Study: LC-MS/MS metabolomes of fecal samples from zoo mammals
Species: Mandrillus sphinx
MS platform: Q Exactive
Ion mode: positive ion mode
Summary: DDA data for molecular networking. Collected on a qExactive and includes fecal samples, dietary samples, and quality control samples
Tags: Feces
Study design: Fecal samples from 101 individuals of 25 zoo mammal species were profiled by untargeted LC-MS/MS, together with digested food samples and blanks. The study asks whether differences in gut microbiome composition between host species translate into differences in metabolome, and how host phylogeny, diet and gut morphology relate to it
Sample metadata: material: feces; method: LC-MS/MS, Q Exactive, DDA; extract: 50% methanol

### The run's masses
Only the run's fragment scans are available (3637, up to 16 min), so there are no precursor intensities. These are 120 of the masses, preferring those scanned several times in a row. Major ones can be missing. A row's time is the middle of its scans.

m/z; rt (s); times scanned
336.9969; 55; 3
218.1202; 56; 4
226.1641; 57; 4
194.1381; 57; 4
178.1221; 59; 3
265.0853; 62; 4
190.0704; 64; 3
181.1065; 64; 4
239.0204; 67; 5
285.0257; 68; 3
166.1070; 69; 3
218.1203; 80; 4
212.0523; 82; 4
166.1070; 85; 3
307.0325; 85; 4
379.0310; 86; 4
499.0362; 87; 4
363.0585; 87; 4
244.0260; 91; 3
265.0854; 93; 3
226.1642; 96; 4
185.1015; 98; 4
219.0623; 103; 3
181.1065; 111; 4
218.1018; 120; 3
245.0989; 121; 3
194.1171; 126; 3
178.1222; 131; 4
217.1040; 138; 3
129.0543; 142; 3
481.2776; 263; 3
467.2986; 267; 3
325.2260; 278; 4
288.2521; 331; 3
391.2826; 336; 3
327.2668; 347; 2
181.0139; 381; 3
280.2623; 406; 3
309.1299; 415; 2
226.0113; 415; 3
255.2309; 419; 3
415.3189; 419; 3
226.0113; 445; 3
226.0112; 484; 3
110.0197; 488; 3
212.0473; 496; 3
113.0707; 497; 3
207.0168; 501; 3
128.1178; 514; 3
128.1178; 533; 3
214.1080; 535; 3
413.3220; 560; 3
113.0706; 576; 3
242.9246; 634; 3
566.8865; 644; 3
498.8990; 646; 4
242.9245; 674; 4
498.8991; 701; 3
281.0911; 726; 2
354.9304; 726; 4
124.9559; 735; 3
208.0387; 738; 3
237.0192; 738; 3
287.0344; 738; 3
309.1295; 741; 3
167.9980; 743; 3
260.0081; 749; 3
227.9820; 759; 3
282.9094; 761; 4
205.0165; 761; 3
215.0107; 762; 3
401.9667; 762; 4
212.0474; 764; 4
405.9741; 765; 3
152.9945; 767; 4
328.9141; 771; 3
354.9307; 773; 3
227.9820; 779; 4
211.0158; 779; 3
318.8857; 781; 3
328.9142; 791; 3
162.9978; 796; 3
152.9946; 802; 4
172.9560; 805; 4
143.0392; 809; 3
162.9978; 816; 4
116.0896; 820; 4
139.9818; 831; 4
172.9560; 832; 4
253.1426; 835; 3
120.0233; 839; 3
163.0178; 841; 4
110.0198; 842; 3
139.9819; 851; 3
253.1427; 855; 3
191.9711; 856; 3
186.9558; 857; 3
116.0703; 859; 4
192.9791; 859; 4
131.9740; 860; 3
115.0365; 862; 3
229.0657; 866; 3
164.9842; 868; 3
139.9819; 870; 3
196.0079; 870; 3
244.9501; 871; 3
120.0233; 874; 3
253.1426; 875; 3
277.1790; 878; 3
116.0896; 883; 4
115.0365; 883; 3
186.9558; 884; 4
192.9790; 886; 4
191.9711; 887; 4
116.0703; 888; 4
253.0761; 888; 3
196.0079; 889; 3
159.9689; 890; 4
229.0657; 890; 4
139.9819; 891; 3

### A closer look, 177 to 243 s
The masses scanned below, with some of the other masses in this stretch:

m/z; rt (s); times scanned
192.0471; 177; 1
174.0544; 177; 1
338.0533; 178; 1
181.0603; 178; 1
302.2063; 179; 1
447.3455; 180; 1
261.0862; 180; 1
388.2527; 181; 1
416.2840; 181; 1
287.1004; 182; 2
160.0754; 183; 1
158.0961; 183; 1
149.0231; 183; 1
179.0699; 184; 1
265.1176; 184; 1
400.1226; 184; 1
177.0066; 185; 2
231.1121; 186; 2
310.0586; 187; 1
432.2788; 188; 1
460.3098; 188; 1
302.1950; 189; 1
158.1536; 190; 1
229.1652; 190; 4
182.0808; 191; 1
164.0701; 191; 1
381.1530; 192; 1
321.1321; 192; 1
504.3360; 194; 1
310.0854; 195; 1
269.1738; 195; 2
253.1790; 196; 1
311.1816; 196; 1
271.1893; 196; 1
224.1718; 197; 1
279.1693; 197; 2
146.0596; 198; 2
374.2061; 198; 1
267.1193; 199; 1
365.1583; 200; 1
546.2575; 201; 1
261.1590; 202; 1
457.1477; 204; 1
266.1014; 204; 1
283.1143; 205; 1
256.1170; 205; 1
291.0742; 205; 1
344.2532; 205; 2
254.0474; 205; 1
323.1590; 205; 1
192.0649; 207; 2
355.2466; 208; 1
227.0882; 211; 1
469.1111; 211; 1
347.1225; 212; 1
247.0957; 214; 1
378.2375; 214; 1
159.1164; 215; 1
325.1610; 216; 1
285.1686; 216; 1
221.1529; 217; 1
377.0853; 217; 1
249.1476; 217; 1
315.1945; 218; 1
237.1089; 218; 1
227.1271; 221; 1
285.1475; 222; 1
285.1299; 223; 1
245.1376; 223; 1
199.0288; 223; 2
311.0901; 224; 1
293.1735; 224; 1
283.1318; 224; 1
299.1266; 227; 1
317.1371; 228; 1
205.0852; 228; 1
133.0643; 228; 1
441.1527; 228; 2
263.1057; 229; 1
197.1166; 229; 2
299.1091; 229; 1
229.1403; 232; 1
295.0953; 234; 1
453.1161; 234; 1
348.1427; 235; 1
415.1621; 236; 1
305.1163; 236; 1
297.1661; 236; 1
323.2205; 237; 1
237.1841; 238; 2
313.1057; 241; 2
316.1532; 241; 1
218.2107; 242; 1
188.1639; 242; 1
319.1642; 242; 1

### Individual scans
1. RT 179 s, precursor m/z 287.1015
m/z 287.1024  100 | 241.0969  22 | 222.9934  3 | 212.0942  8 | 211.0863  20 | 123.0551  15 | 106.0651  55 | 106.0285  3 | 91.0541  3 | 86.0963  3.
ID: C15H15N2O4+; most likely C15H14N2O4 as [M+H]+. No structure assigned. Estimated probability 0.84.
Assigned peaks:
- m/z 91.0541 C7H7+
- m/z 106.0285 C6H4NO+
- m/z 106.0651 C7H8N+
- m/z 123.0551 C6H7N2O+
- m/z 211.0863 C13H11N2O+ (C2H4O3 lost)
- m/z 212.0942 C13H12N2O+•
- m/z 241.0969 C14H13N2O2+ (CH2O2 lost)
- m/z 287.1024 C15H15N2O4+ precursor
Structure candidates for C15H14N2O4 [M+H]+, most likely first:
- O=C(NC(c1ccccc1)C(O)C(=O)O)c1cccnc1 (in silico) 21%
- none of these 79%

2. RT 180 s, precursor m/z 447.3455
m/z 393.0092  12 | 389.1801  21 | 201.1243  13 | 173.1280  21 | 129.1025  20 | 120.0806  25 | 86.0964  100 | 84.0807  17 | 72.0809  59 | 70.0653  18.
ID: Fragments with one fitting formula: 173.1280 C8H17N2O2+, 129.1025 C6H13N2O+, 120.0806 C8H10N+, 86.0964 C5H12N+, 84.0807 C5H10N+, 72.0809 C4H10N+, 70.0653 C4H8N+.

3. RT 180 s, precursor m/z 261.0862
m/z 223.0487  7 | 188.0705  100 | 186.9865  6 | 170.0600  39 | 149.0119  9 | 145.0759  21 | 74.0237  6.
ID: Likely O=C(O)C1Cc2c([nH]c3ccccc23)C(C(=O)O)N1 (C13H12N2O4, [M+H]+). Estimated probability 0.72.
Assigned peaks:
- m/z 74.0237 C2H4NO2+
- m/z 145.0759 C9H9N2+
- m/z 170.0600 C11H8NO+ (C2H5NO3 lost)
- m/z 188.0705 C11H10NO2+ (C2H3NO2 lost)
Structure candidates for C13H12N2O4 [M+H]+, most likely first:
- O=C(O)C1Cc2c([nH]c3ccccc23)C(C(=O)O)N1 72%
- none of these 28%

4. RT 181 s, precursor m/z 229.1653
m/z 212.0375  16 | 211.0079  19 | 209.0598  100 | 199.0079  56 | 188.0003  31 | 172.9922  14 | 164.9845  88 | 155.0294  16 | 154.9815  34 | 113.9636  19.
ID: Tentative composition C10H21N4O2+. The call may need more than this one scan. Some main peaks are unassigned, so the spectrum may be mixed.

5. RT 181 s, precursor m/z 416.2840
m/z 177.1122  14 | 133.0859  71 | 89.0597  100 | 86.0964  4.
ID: C18H42NO9+; most likely C18H38O9 as [M+NH4]+. No structure assigned. Estimated probability 0.82. Likely class: Organooxygen compounds.
Assigned peaks:
- m/z 89.0597 C4H9O2+
- m/z 133.0859 C6H13O3+
- m/z 177.1122 C8H17O4+
Structure candidates for C18H38O9 [M+NH4]+, most likely first:
- 3,6,9,12,15,18,21,24-octaoxahexacosan-1-ol, CCOCCOCCOCCOCCOCCOCCOCCOCCO 41%
- none of these 59%

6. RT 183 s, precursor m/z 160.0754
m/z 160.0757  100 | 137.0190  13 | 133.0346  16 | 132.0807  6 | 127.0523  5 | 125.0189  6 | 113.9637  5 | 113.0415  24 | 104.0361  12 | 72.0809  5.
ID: Tentative composition C10H10NO+. A better scan would help confirm this.

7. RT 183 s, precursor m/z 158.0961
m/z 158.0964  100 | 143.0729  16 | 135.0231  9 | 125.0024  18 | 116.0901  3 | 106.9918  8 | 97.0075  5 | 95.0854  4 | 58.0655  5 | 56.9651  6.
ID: The ion is C11H12N+. Possibly formed in the source.

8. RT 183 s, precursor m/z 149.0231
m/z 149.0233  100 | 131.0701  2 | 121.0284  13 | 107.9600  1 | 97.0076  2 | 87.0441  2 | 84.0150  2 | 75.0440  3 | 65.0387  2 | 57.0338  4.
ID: Tentative composition C8H5O3+.

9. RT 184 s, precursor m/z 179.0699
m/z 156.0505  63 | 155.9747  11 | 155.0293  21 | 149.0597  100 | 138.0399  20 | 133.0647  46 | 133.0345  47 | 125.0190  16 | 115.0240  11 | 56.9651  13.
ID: C10H11O3+; most likely C10H10O3 as [M+H]+. No structure assigned. Some main peaks are unassigned, so the spectrum may be mixed.

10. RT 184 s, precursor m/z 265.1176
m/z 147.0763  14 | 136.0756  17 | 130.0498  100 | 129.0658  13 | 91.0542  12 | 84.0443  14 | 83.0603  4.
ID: Neutral formula C13H16N2O4 ([M+H]+); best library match Phenylacetylglutamine, SMILES NC(=O)CCC(NC(=O)Cc1ccccc1)C(=O)O. Regioisomers cannot be ruled out by MS2. (Organic acids and derivatives / Carboxylic acids and derivatives).
Assigned peaks:
- m/z 83.0603 C4H7N2+
- m/z 84.0443 C4H6NO+
- m/z 91.0542 C7H7+ benzyl/tropylium
- m/z 129.0658 C5H9N2O2+
- m/z 130.0498 C5H8NO3+ from *C(CCC(N)=O)C(=O)O
- m/z 136.0756 C8H10NO+ from *NC(=O)Cc1ccccc1
- m/z 147.0763 C5H11N2O3+ from *NC(CCC(N)=O)C(=O)O

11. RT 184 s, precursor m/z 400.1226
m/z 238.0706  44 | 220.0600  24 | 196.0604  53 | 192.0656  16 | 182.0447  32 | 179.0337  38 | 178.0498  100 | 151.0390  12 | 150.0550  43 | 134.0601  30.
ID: The ion is C17H22NO10+. Estimated probability 1.00.
Assigned peaks:
- m/z 134.0601 C8H8NO+
- m/z 150.0550 C8H8NO2+
- m/z 151.0390 C8H7O3+
- m/z 178.0498 C9H8NO3+
- m/z 179.0337 C9H7O4+
- m/z 182.0447 C8H8NO4+
- m/z 192.0656 C10H10NO3+
- m/z 196.0604 C9H10NO4+
- m/z 220.0600 C11H10NO4+
- m/z 238.0706 C11H12NO5+

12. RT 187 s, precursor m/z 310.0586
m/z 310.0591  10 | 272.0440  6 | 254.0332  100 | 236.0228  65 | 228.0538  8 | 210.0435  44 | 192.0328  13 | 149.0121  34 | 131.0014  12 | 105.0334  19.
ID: Reads as metal adduct ion. Estimated probability 0.58.

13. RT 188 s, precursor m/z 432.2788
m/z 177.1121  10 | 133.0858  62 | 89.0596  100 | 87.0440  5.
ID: Likely Nonaethylene glycol, OCCOCCOCCOCCOCCOCCOCCOCCOCCO (C18H38O10, [M+NH4]+). Estimated probability 0.87. Likely class: Organooxygen compounds.
Assigned peaks:
- m/z 87.0440 C4H7O2+
- m/z 89.0596 C4H9O2+ from *CCOCCO
- m/z 133.0858 C6H13O3+ from *CCOCCOCCO
- m/z 177.1121 C8H17O4+ from *CCOCCOCCOCCO
Structure candidates for C18H38O10 [M+NH4]+, most likely first:
- Nonaethylene glycol, OCCOCCOCCOCCOCCOCCOCCOCCOCCO 87%
- none of these 13%

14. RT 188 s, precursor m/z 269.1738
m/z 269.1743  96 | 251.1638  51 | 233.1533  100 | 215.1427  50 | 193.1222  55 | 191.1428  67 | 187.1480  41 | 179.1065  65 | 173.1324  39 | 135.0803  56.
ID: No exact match. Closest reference: Verrucarol, CC1=CC2OC3CC(O)C(C)(C2(CO)CC1)C31CO1 ([M+H]+ 267.1591), shifted by +2.0157 (+H2). Likely C15H24O4, observed as [M+H]+. Treat the relationship as a lead only.
Assigned peaks:
- m/z 135.0803 C9H11O+
- m/z 173.1324 C13H17+
- m/z 187.1480 C14H19+
- m/z 191.1428 C13H19O+ (C2H6O3 lost)
- m/z 215.1427 C15H19O+ (3 H2O lost)
- m/z 233.1533 C15H21O2+ (2 H2O lost)
- m/z 251.1638 C15H23O3+ (H2O lost)
- m/z 269.1743 C15H25O4+ precursor

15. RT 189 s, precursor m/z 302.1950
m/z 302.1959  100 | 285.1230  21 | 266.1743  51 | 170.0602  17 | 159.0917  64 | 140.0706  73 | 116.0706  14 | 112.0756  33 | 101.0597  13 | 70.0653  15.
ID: Tentative composition C15H28NO5+. The call may need more than this one scan. Estimated probability 0.72.
Assigned peaks:
- m/z 70.0653 C4H8N+
- m/z 101.0597 C5H9O2+
- m/z 112.0756 C6H10NO+
- m/z 116.0706 C5H10NO2+
- m/z 140.0706 C7H10NO2+
- m/z 266.1743 C15H24NO3+ (2 H2O lost)
- m/z 302.1959 C15H28NO5+ precursor

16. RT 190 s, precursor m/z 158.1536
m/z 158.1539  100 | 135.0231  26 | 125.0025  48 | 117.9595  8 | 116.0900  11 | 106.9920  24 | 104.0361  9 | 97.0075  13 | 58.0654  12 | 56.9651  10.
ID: Tentative composition C9H20NO+. The call may need more than this one scan.

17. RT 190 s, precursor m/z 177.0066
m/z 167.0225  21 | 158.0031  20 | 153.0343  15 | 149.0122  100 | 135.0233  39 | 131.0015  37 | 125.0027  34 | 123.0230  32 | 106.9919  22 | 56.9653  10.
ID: Probably not a sample metabolite as such: calcium adduct ion, CaC5H8NO2Na+. Estimated probability 0.93.

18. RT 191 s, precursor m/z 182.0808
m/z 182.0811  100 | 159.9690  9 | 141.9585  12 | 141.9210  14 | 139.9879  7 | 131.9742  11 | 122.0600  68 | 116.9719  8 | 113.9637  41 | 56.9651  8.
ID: Tentative composition C9H12NO3+. A better scan would help confirm this.

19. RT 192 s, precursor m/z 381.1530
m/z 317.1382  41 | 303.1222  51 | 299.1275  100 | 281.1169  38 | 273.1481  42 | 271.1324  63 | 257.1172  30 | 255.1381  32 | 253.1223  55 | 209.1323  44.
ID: C19H25O8+; most likely C19H24O8 as [M+H]+. No structure assigned. Estimated probability 0.91.
Assigned peaks:
- m/z 209.1323 C16H17+
- m/z 253.1223 C17H17O2+
- m/z 255.1381 C17H19O2+
- m/z 257.1172 C16H17O3+
- m/z 271.1324 C17H19O3+
- m/z 273.1481 C17H21O3+
- m/z 281.1169 C18H17O3+
- m/z 299.1275 C18H19O4+
- m/z 303.1222 C17H19O5+ (C2H6O3 lost)
- m/z 317.1382 C18H21O5+ (CH2O2 + H2O lost)

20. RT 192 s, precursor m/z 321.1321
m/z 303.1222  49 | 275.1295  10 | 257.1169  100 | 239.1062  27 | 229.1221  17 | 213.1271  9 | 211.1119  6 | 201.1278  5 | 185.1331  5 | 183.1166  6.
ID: The ion is C17H21O6+. Estimated probability 1.00.
Assigned peaks:
- m/z 183.1166 C14H15+
- m/z 185.1331 C14H17+
- m/z 201.1278 C14H17O+
- m/z 211.1119 C15H15O+
- m/z 213.1271 C15H17O+
- m/z 229.1221 C15H17O2+ (C2H4O4 lost)
- m/z 239.1062 C16H15O2+
- m/z 257.1169 C16H17O3+ (CH2O2 + H2O lost)
- m/z 303.1222 C17H19O5+ (H2O lost)

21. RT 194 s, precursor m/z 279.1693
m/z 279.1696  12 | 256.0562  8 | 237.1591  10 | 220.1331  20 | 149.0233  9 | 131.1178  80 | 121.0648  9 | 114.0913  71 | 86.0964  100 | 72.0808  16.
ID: C15H23N2O3+; most likely C15H22N2O3 as [M+H]+. No structure assigned. Estimated probability 0.98. Likely class: Phenols.
Assigned peaks:
- m/z 72.0808 C4H10N+
- m/z 86.0964 C5H12N+
- m/z 114.0913 C6H12NO+
- m/z 121.0648 C8H9O+
- m/z 131.1178 C6H15N2O+
- m/z 149.0233 C8H5O3+
- m/z 220.1331 C13H18NO2+ (C2H5NO lost)
- m/z 237.1591 C13H21N2O2+ (C2H2O lost)
- m/z 279.1696 C15H23N2O3+ precursor
Structure candidates for C15H22N2O3 [M+H]+, most likely first:
- CC(=O)NCCCCNC(=O)CCc1ccccc1O (in silico) 13%
- CC(=O)NCCCCNC(=O)CCc1ccc(O)cc1 (in silico) 3%
- none of these 84%

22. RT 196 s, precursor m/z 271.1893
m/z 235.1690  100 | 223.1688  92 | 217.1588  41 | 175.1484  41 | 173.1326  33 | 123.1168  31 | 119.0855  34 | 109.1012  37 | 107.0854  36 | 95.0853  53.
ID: C15H27O4+; most likely C15H26O4 as [M+H]+. No structure assigned. Estimated probability 0.89.
Assigned peaks:
- m/z 95.0853 C7H11+
- m/z 107.0854 C8H11+
- m/z 109.1012 C8H13+
- m/z 119.0855 C9H11+
- m/z 123.1168 C9H15+
- m/z 173.1326 C13H17+
- m/z 175.1484 C13H19+
- m/z 217.1588 C15H21O+ (3 H2O lost)
- m/z 223.1688 C14H23O2+ (CH4O2 lost)
- m/z 235.1690 C15H23O2+ (2 H2O lost)
Structure candidates for C15H26O4 [M+H]+, most likely first:
- CC1CCC2C(C)(C)CC(C)(CO)C2(O)C1C(=O)O 5%
- CC1(CO)C(O)CCC2(C)C1CCCC21OCCO1 5%
- none of these 90%

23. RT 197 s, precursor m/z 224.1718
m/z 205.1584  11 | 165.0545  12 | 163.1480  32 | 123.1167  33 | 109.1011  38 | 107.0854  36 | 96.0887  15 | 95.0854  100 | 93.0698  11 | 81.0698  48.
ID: C14H23O2+; most likely C14H22O2 as [M+H]+. No structure assigned. What was isolated is the M+1 isotope of that ion. Estimated probability 0.75.

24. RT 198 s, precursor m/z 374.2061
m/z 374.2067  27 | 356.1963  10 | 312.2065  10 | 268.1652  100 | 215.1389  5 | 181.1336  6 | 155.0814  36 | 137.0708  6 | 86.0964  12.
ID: Tentative composition C20H28N3O4+. This ion alone may not settle the call. Estimated probability 0.79.
Assigned peaks:
- m/z 86.0964 C5H12N+
- m/z 137.0708 C7H9N2O+
- m/z 155.0814 C7H11N2O2+
- m/z 181.1336 C10H17N2O+
- m/z 215.1389 C10H19N2O3+
- m/z 268.1652 C13H22N3O3+
- m/z 312.2065 C19H26N3O+ (CH2O3 lost)
- m/z 356.1963 C20H26N3O3+ (H2O lost)
- m/z 374.2067 C20H28N3O4+ precursor

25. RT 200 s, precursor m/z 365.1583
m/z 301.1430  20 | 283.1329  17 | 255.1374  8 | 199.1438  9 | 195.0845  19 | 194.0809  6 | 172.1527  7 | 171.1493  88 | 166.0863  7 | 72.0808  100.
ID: Precursor loses CH2O2 + H2O to 301.1430. Fragments with one fitting formula: 171.1493 C9H19N2O+, 166.0863 C9H12NO2+, 72.0808 C4H10N+. Candidate ion formulas, none certain: C12H25N6O5S+ 0.14.

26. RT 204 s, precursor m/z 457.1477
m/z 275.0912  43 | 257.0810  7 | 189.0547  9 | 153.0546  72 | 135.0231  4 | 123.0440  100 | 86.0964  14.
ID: Fragments with one fitting formula: 153.0546 C8H9O3+, 123.0440 C7H7O2+, 86.0964 C5H12N+.

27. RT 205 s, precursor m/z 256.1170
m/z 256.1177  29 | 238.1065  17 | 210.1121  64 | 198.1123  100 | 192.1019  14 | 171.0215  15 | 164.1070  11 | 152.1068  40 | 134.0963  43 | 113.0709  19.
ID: C12H18NO5+; most likely C12H17NO5 as [M+H]+. No structure assigned. Estimated probability 0.94.
Assigned peaks:
- m/z 134.0963 C9H12N+
- m/z 152.1068 C9H14NO+
- m/z 164.1070 C10H14NO+ (C2H4O4 lost)
- m/z 192.1019 C11H14NO2+ (CH2O2 + H2O lost)
- m/z 198.1123 C10H16NO3+ (C2H2O2 lost)
- m/z 210.1121 C11H16NO3+ (CH2O2 lost)
- m/z 238.1065 C12H16NO4+ (H2O lost)
- m/z 256.1177 C12H18NO5+ precursor

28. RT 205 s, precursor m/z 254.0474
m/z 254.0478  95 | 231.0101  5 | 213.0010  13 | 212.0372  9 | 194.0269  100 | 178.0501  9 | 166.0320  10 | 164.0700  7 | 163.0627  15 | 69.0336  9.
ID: C11H12NO4S+; most likely C11H11NO4S as [M+H]+. No structure assigned. Estimated probability 0.73.
Assigned peaks:
- m/z 69.0336 C4H5O+
- m/z 163.0627 C9H9NO2+•
- m/z 164.0700 C9H10NO2+ (C2H2O2S lost)
- m/z 166.0320 C8H8NOS+ (C3H4O3 lost)
- m/z 178.0501 C9H8NO3+ (C2H4OS lost)
- m/z 194.0269 C9H8NO2S+ (C2H4O2 lost)
- m/z 212.0372 C9H10NO3S+ (C2H2O lost)
- m/z 254.0478 C11H12NO4S+ precursor

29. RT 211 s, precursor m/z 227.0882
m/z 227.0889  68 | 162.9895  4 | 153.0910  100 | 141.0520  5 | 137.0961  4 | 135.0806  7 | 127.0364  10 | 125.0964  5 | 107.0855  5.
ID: Tentative composition C9H16NaO5+. This ion alone may not settle the call. Estimated probability 0.60.
Assigned peaks:
- m/z 107.0855 C8H11+
- m/z 125.0964 C8H13O+
- m/z 127.0364 C4H8NaO3+
- m/z 135.0806 C9H11O+
- m/z 141.0520 C5H10NaO3+ (C4H6O2 lost)
- m/z 153.0910 C9H13O2+
- m/z 227.0889 C9H16NaO5+ precursor

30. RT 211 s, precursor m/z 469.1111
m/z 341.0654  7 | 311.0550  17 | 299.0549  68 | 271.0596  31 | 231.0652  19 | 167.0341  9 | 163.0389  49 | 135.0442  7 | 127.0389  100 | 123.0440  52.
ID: C24H21O10+; most likely C24H20O10 as [M+H]+. No structure assigned. Estimated probability 0.92. Likely class: Flavonoids.
Assigned peaks:
- m/z 123.0440 C7H7O2+
- m/z 127.0389 C6H7O3+
- m/z 135.0442 C8H7O2+
- m/z 163.0389 C9H7O3+
- m/z 167.0341 C8H7O4+
- m/z 231.0652 C13H11O4+
- m/z 271.0596 C15H11O5+
- m/z 299.0549 C16H11O6+
- m/z 311.0550 C17H11O6+
- m/z 341.0654 C18H13O7+

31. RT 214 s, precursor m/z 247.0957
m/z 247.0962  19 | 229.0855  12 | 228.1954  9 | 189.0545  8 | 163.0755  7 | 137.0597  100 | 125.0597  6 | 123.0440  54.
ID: C14H15O4+; most likely C14H14O4 as [M+H]+. No structure assigned. Estimated probability 0.95.
Assigned peaks:
- m/z 123.0440 C7H7O2+
- m/z 125.0597 C7H9O2+
- m/z 137.0597 C8H9O2+
- m/z 163.0755 C10H11O2+ (C4H4O2 lost)
- m/z 189.0545 C11H9O3+ (C3H6O lost)
- m/z 229.0855 C14H13O3+ (H2O lost)
- m/z 247.0962 C14H15O4+ precursor
Structure candidates for C14H14O4 [M+H]+, most likely first:
- 5-[2-(3,5-dihydroxyphenyl)ethyl]benzene-1,3-diol, Oc1cc(O)cc(CCc2cc(O)cc(O)c2)c1 14%
- 4-[2-(3,5-dihydroxyphenyl)ethyl]benzene-1,3-diol, Oc1cc(O)cc(CCc2ccc(O)cc2O)c1 10%
- Oc1cc(O)cc(CCc2ccc(O)c(O)c2)c1 8%
- none of these 68%

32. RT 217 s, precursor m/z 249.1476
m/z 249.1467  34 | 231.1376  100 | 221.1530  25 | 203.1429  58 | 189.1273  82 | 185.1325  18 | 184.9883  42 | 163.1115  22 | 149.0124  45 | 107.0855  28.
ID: The ion is C15H21O3+. Estimated probability 1.00.
Assigned peaks:
- m/z 107.0855 C8H11+
- m/z 163.1115 C11H15O+ (C4H6O2 lost)
- m/z 185.1325 C14H17+ (CH2O2 + H2O lost)
- m/z 189.1273 C13H17O+ (C2H4O2 lost)
- m/z 203.1429 C14H19O+ (CH2O2 lost)
- m/z 221.1530 C14H21O2+ (CO lost)
- m/z 231.1376 C15H19O2+ (H2O lost)
- m/z 249.1467 C15H21O3+ precursor

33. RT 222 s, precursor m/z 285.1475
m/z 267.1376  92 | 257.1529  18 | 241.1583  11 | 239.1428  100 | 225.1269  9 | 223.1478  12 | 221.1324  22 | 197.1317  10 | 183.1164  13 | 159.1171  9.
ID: The ion is C18H21O3+. Estimated probability 1.00.
Assigned peaks:
- m/z 159.1171 C12H15+
- m/z 183.1164 C14H15+
- m/z 197.1317 C15H17+ (C3H4O3 lost)
- m/z 221.1324 C17H17+ (CH2O2 + H2O lost)
- m/z 223.1478 C17H19+ (CH2O3 lost)
- m/z 225.1269 C16H17O+ (C2H4O2 lost)
- m/z 239.1428 C17H19O+ (CH2O2 lost)
- m/z 241.1583 C17H21O+ (CO2 lost)
- m/z 257.1529 C17H21O2+ (CO lost)
- m/z 267.1376 C18H19O2+ (H2O lost)

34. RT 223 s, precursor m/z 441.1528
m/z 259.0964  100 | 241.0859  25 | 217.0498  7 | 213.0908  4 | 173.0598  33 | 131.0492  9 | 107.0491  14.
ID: Tentative composition C24H25O8+. Estimated probability 0.72.
Assigned peaks:
- m/z 107.0491 C7H7O+
- m/z 131.0492 C9H7O+
- m/z 173.0598 C11H9O2+
- m/z 213.0908 C14H13O2+
- m/z 217.0498 C12H9O4+
- m/z 241.0859 C15H13O3+
- m/z 259.0964 C15H15O4+

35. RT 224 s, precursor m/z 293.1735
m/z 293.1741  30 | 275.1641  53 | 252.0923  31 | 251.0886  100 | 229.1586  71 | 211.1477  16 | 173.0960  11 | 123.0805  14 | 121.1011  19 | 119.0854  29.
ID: C17H25O4+; most likely C17H24O4 as [M+H]+. No structure assigned. Estimated probability 0.88.
Assigned peaks:
- m/z 119.0854 C9H11+
- m/z 121.1011 C9H13+
- m/z 123.0805 C8H11O+
- m/z 173.0960 C12H13O+
- m/z 211.1477 C16H19+
- m/z 229.1586 C16H21O+ (CH2O2 + H2O lost)
- m/z 275.1641 C17H23O3+ (H2O lost)
- m/z 293.1741 C17H25O4+ precursor
Structure candidates for C17H24O4 [M+H]+, most likely first:
- CC1(C(=O)O)CCCC2(C)C3CCC(=O)C=C3C(O)CC12 35%
- CC1(C(=O)O)CCCC2(C)C1CCC1=CC(=O)CCC12O 10%
- CC1(C(=O)O)CCCC2(C)C1CCC13OC1C(=O)CCC23 5%
- none of these 50%

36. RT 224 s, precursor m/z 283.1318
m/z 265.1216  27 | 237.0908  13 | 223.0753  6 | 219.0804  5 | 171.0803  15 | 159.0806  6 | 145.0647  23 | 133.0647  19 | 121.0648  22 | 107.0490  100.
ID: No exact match. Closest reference: Enterodiol, OCC(Cc1cccc(O)c1)C(CO)Cc1cccc(O)c1 ([M+H-H2O]+ 285.1485), shifted by -2.0157 (-H2). Ion formula C18H19O3+. The link is tentative.
Assigned peaks:
- m/z 107.0490 C7H7O+
- m/z 121.0648 C8H9O+
- m/z 133.0647 C9H9O+
- m/z 145.0647 C10H9O+
- m/z 159.0806 C11H11O+
- m/z 171.0803 C12H11O+
- m/z 265.1216 C18H17O2+ (H2O lost)

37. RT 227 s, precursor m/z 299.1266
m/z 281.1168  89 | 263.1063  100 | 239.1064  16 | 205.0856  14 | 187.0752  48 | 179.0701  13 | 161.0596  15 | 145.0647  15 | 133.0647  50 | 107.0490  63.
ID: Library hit: Enterolactone; C18H18O4; [M+H]+; c1(O)cccc(CC2COC(=O)C2Cc2cccc(O)c2)c1. Stereochemistry is not determined. (Lignans, neolignans and related compounds / Furanoid lignans).
Assigned peaks:
- m/z 107.0490 C7H7O+ from *Cc1cccc(O)c1
- m/z 133.0647 C9H9O+
- m/z 145.0647 C10H9O+
- m/z 161.0596 C10H9O2+
- m/z 179.0701 C10H11O3+
- m/z 187.0752 C12H11O2+
- m/z 205.0856 C12H13O3+ (C6H6O lost)
- m/z 239.1064 C16H15O2+ (C2H4O2 lost)
- m/z 263.1063 C18H15O2+ (2 H2O lost)
- m/z 281.1168 C18H17O3+ (H2O lost)

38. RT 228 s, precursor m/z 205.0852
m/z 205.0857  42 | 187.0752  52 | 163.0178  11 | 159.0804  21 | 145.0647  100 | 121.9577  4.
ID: The ion is C12H13O3+. Estimated probability 1.00.
Assigned peaks:
- m/z 145.0647 C10H9O+ (C2H4O2 lost)
- m/z 159.0804 C11H11O+ (CH2O2 lost)
- m/z 187.0752 C12H11O2+ (H2O lost)
- m/z 205.0857 C12H13O3+ precursor

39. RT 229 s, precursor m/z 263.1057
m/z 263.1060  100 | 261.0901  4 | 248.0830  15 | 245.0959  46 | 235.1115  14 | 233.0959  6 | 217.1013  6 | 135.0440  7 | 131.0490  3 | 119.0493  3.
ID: Comes out with scan 37, and the two masses fit one molecule, C18H18O4, as [M+H]+ there and [M+H-2H2O]+ here. The ion is then C18H15O2+.
Assigned peaks:
- m/z 119.0493 C8H7O+
- m/z 131.0490 C9H7O+
- m/z 135.0440 C8H7O2+
- m/z 217.1013 C17H13+ (CH2O2 lost)
- m/z 233.0959 C17H13O+ (CH2O lost)
- m/z 235.1115 C17H15O+ (CO lost)
- m/z 245.0959 C18H13O+ (H2O lost)
- m/z 248.0830 C17H12O2+•
- m/z 263.1060 C18H15O2+ precursor

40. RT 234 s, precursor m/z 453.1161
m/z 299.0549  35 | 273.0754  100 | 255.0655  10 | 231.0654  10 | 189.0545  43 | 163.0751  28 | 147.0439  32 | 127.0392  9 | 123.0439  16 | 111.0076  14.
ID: Tentative composition C24H21O9+. Estimated probability 0.77.
Assigned peaks:
- m/z 111.0076 C5H3O3+
- m/z 123.0439 C7H7O2+
- m/z 127.0392 C6H7O3+
- m/z 147.0439 C9H7O2+
- m/z 163.0751 C10H11O2+
- m/z 189.0545 C11H9O3+
- m/z 231.0654 C13H11O4+
- m/z 255.0655 C15H11O4+
- m/z 273.0754 C15H13O5+
- m/z 299.0549 C16H11O6+

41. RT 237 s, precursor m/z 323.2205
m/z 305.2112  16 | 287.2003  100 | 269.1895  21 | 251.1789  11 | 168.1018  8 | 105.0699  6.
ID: The ion is C19H31O4+. Estimated probability 1.00.
Assigned peaks:
- m/z 105.0699 C8H9+
- m/z 251.1789 C19H23+
- m/z 269.1895 C19H25O+ (3 H2O lost)
- m/z 287.2003 C19H27O2+ (2 H2O lost)
- m/z 305.2112 C19H29O3+ (H2O lost)

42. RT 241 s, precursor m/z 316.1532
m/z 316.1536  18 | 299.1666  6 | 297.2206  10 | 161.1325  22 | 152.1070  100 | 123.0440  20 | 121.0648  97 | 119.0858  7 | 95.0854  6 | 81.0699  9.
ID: C18H22NO4+; most likely C18H21NO4 as [M+H]+. No structure assigned. Estimated probability 0.93.
Assigned peaks:
- m/z 81.0699 C6H9+
- m/z 95.0854 C7H11+
- m/z 119.0858 C9H11+
- m/z 121.0648 C8H9O+
- m/z 123.0440 C7H7O2+
- m/z 152.1070 C9H14NO+
- m/z 161.1325 C12H17+
- m/z 316.1536 C18H22NO4+ precursor
Structure candidates for C18H21NO4 [M+H]+, most likely first:
- CN(CCc1ccc(O)cc1)C(=O)CCc1ccc(O)c(O)c1 (in silico) 20%
- none of these 80%

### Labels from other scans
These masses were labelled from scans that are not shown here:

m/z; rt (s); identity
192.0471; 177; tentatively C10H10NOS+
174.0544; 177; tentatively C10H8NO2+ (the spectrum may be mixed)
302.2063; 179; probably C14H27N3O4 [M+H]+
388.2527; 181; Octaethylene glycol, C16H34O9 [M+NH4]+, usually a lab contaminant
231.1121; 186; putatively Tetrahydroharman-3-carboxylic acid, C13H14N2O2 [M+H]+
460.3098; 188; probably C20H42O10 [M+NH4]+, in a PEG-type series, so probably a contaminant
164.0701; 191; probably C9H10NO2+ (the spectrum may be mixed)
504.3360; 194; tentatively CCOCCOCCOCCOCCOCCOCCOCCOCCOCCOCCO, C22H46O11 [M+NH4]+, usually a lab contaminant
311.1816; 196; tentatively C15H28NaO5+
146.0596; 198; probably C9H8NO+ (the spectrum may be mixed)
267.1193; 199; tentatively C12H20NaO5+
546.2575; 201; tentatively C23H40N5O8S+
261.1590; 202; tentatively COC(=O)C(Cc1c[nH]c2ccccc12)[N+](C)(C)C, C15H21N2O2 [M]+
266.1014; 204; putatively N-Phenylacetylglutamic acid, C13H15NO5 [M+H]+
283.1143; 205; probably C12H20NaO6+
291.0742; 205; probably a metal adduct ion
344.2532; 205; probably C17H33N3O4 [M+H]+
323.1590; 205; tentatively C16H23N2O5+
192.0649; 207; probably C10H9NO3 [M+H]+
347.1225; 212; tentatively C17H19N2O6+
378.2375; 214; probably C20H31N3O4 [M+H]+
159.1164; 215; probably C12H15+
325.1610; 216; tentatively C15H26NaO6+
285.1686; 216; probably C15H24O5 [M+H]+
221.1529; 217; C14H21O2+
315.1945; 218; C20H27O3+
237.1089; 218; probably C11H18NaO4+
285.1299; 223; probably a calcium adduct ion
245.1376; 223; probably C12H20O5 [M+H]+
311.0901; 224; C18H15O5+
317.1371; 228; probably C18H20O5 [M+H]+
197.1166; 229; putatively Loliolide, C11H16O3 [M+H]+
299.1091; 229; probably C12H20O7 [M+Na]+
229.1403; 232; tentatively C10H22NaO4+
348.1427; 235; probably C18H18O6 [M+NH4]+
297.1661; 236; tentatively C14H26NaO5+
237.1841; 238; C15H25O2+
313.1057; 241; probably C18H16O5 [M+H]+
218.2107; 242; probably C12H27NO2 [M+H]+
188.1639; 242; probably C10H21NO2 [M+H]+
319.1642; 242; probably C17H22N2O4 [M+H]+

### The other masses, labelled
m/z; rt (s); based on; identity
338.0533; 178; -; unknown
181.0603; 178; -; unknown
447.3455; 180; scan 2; unknown
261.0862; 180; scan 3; likely O=C(O)C1Cc2c([nH]c3ccccc23)C(C(=O)O)N1, C13H12N2O4 [M+H]+
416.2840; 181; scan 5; probably C18H38O9 [M+NH4]+, in a PEG-type series, so probably a contaminant
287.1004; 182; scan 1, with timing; probably C15H14N2O4 [M+H]+, though it may just be [M+Na]+ of the molecule that gives 265.1176 (putatively Phenylacetylglutamine)
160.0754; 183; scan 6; tentatively C10H10NO+
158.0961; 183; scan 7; probably C11H12N+
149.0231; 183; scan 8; tentatively C8H5O3+
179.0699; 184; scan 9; probably C10H10O3 [M+H]+ (the spectrum may be mixed)
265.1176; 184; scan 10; putatively Phenylacetylglutamine, C13H16N2O4 [M+H]+
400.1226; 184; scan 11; C17H22NO10+
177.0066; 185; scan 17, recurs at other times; probably a calcium adduct ion (perhaps background, or a peak's tail)
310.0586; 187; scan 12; probably a metal adduct ion
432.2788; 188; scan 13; likely Nonaethylene glycol, C18H38O10 [M+NH4]+, usually a lab contaminant
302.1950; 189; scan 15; tentatively C15H28NO5+
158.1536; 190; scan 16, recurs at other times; tentatively C9H20NO+ (perhaps background, or a peak's tail)
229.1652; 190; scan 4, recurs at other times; tentatively C10H21N4O2+ (the spectrum may be mixed) (perhaps background, or a peak's tail)
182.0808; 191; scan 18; tentatively C9H12NO3+
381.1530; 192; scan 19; probably C19H24O8 [M+H]+
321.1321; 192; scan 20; C17H21O6+
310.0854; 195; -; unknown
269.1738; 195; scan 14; probably C15H24O4 [M+H]+
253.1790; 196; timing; probably [M+H-H2O]+ of the molecule that gives 271.1893 (C15H26O4)
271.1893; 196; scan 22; probably C15H26O4 [M+H]+
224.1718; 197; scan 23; perhaps an isotope peak of C14H23O2+
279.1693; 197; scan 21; probably C15H22N2O3 [M+H]+
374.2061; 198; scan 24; tentatively C20H28N3O4+
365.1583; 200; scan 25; unknown
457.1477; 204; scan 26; unknown
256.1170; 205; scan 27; probably C12H17NO5 [M+H]+
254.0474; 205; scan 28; probably C11H11NO4S [M+H]+
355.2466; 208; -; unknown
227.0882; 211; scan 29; tentatively C9H16NaO5+
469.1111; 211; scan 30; probably C24H20O10 [M+H]+
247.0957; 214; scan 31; probably C14H14O4 [M+H]+
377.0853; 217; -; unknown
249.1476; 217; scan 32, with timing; probably [M+H-2H2O]+ of the molecule that gives 285.1686 (C15H24O5)
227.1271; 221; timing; probably [M+H-H2O]+ of the molecule that gives 245.1376 (C12H20O5)
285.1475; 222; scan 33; C18H21O3+
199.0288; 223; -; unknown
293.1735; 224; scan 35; probably C17H24O4 [M+H]+
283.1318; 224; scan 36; C18H19O3+
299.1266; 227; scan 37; putatively Enterolactone, C18H18O4 [M+H]+
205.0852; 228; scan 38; C12H13O3+
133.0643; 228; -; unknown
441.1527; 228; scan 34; tentatively C24H25O8+
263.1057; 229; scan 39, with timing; probably [M+H-2H2O]+ of the molecule that gives 299.1266 (putatively Enterolactone)
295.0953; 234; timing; probably [M+H-2H2O]+ of the molecule that gives 348.1427 (C18H18O6)
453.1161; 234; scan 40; tentatively C24H21O9+
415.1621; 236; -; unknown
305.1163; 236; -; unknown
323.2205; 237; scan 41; C19H31O4+
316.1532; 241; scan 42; probably C18H21NO4 [M+H]+

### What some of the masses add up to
- At 196 s, 2 masses probably come from one molecule, C15H26O4: 271.1893 [M+H]+ and 253.1790 [M+H-H2O]+.
- At 216 s, 2 masses probably come from one molecule, C15H24O5: 285.1686 [M+H]+ and 249.1476 [M+H-2H2O]+.
- At 223 s, 2 masses probably come from one molecule, C12H20O5: 245.1376 [M+H]+ and 227.1271 [M+H-H2O]+.
- At 227 s, 2 masses probably come from one molecule, putatively Enterolactone (C18H18O4): 299.1266 [M+H]+ and 263.1057 [M+H-2H2O]+.
- At 235 s, 2 masses probably come from one molecule, C18H18O6: 348.1427 [M+NH4]+ and 295.0953 [M+H-2H2O]+.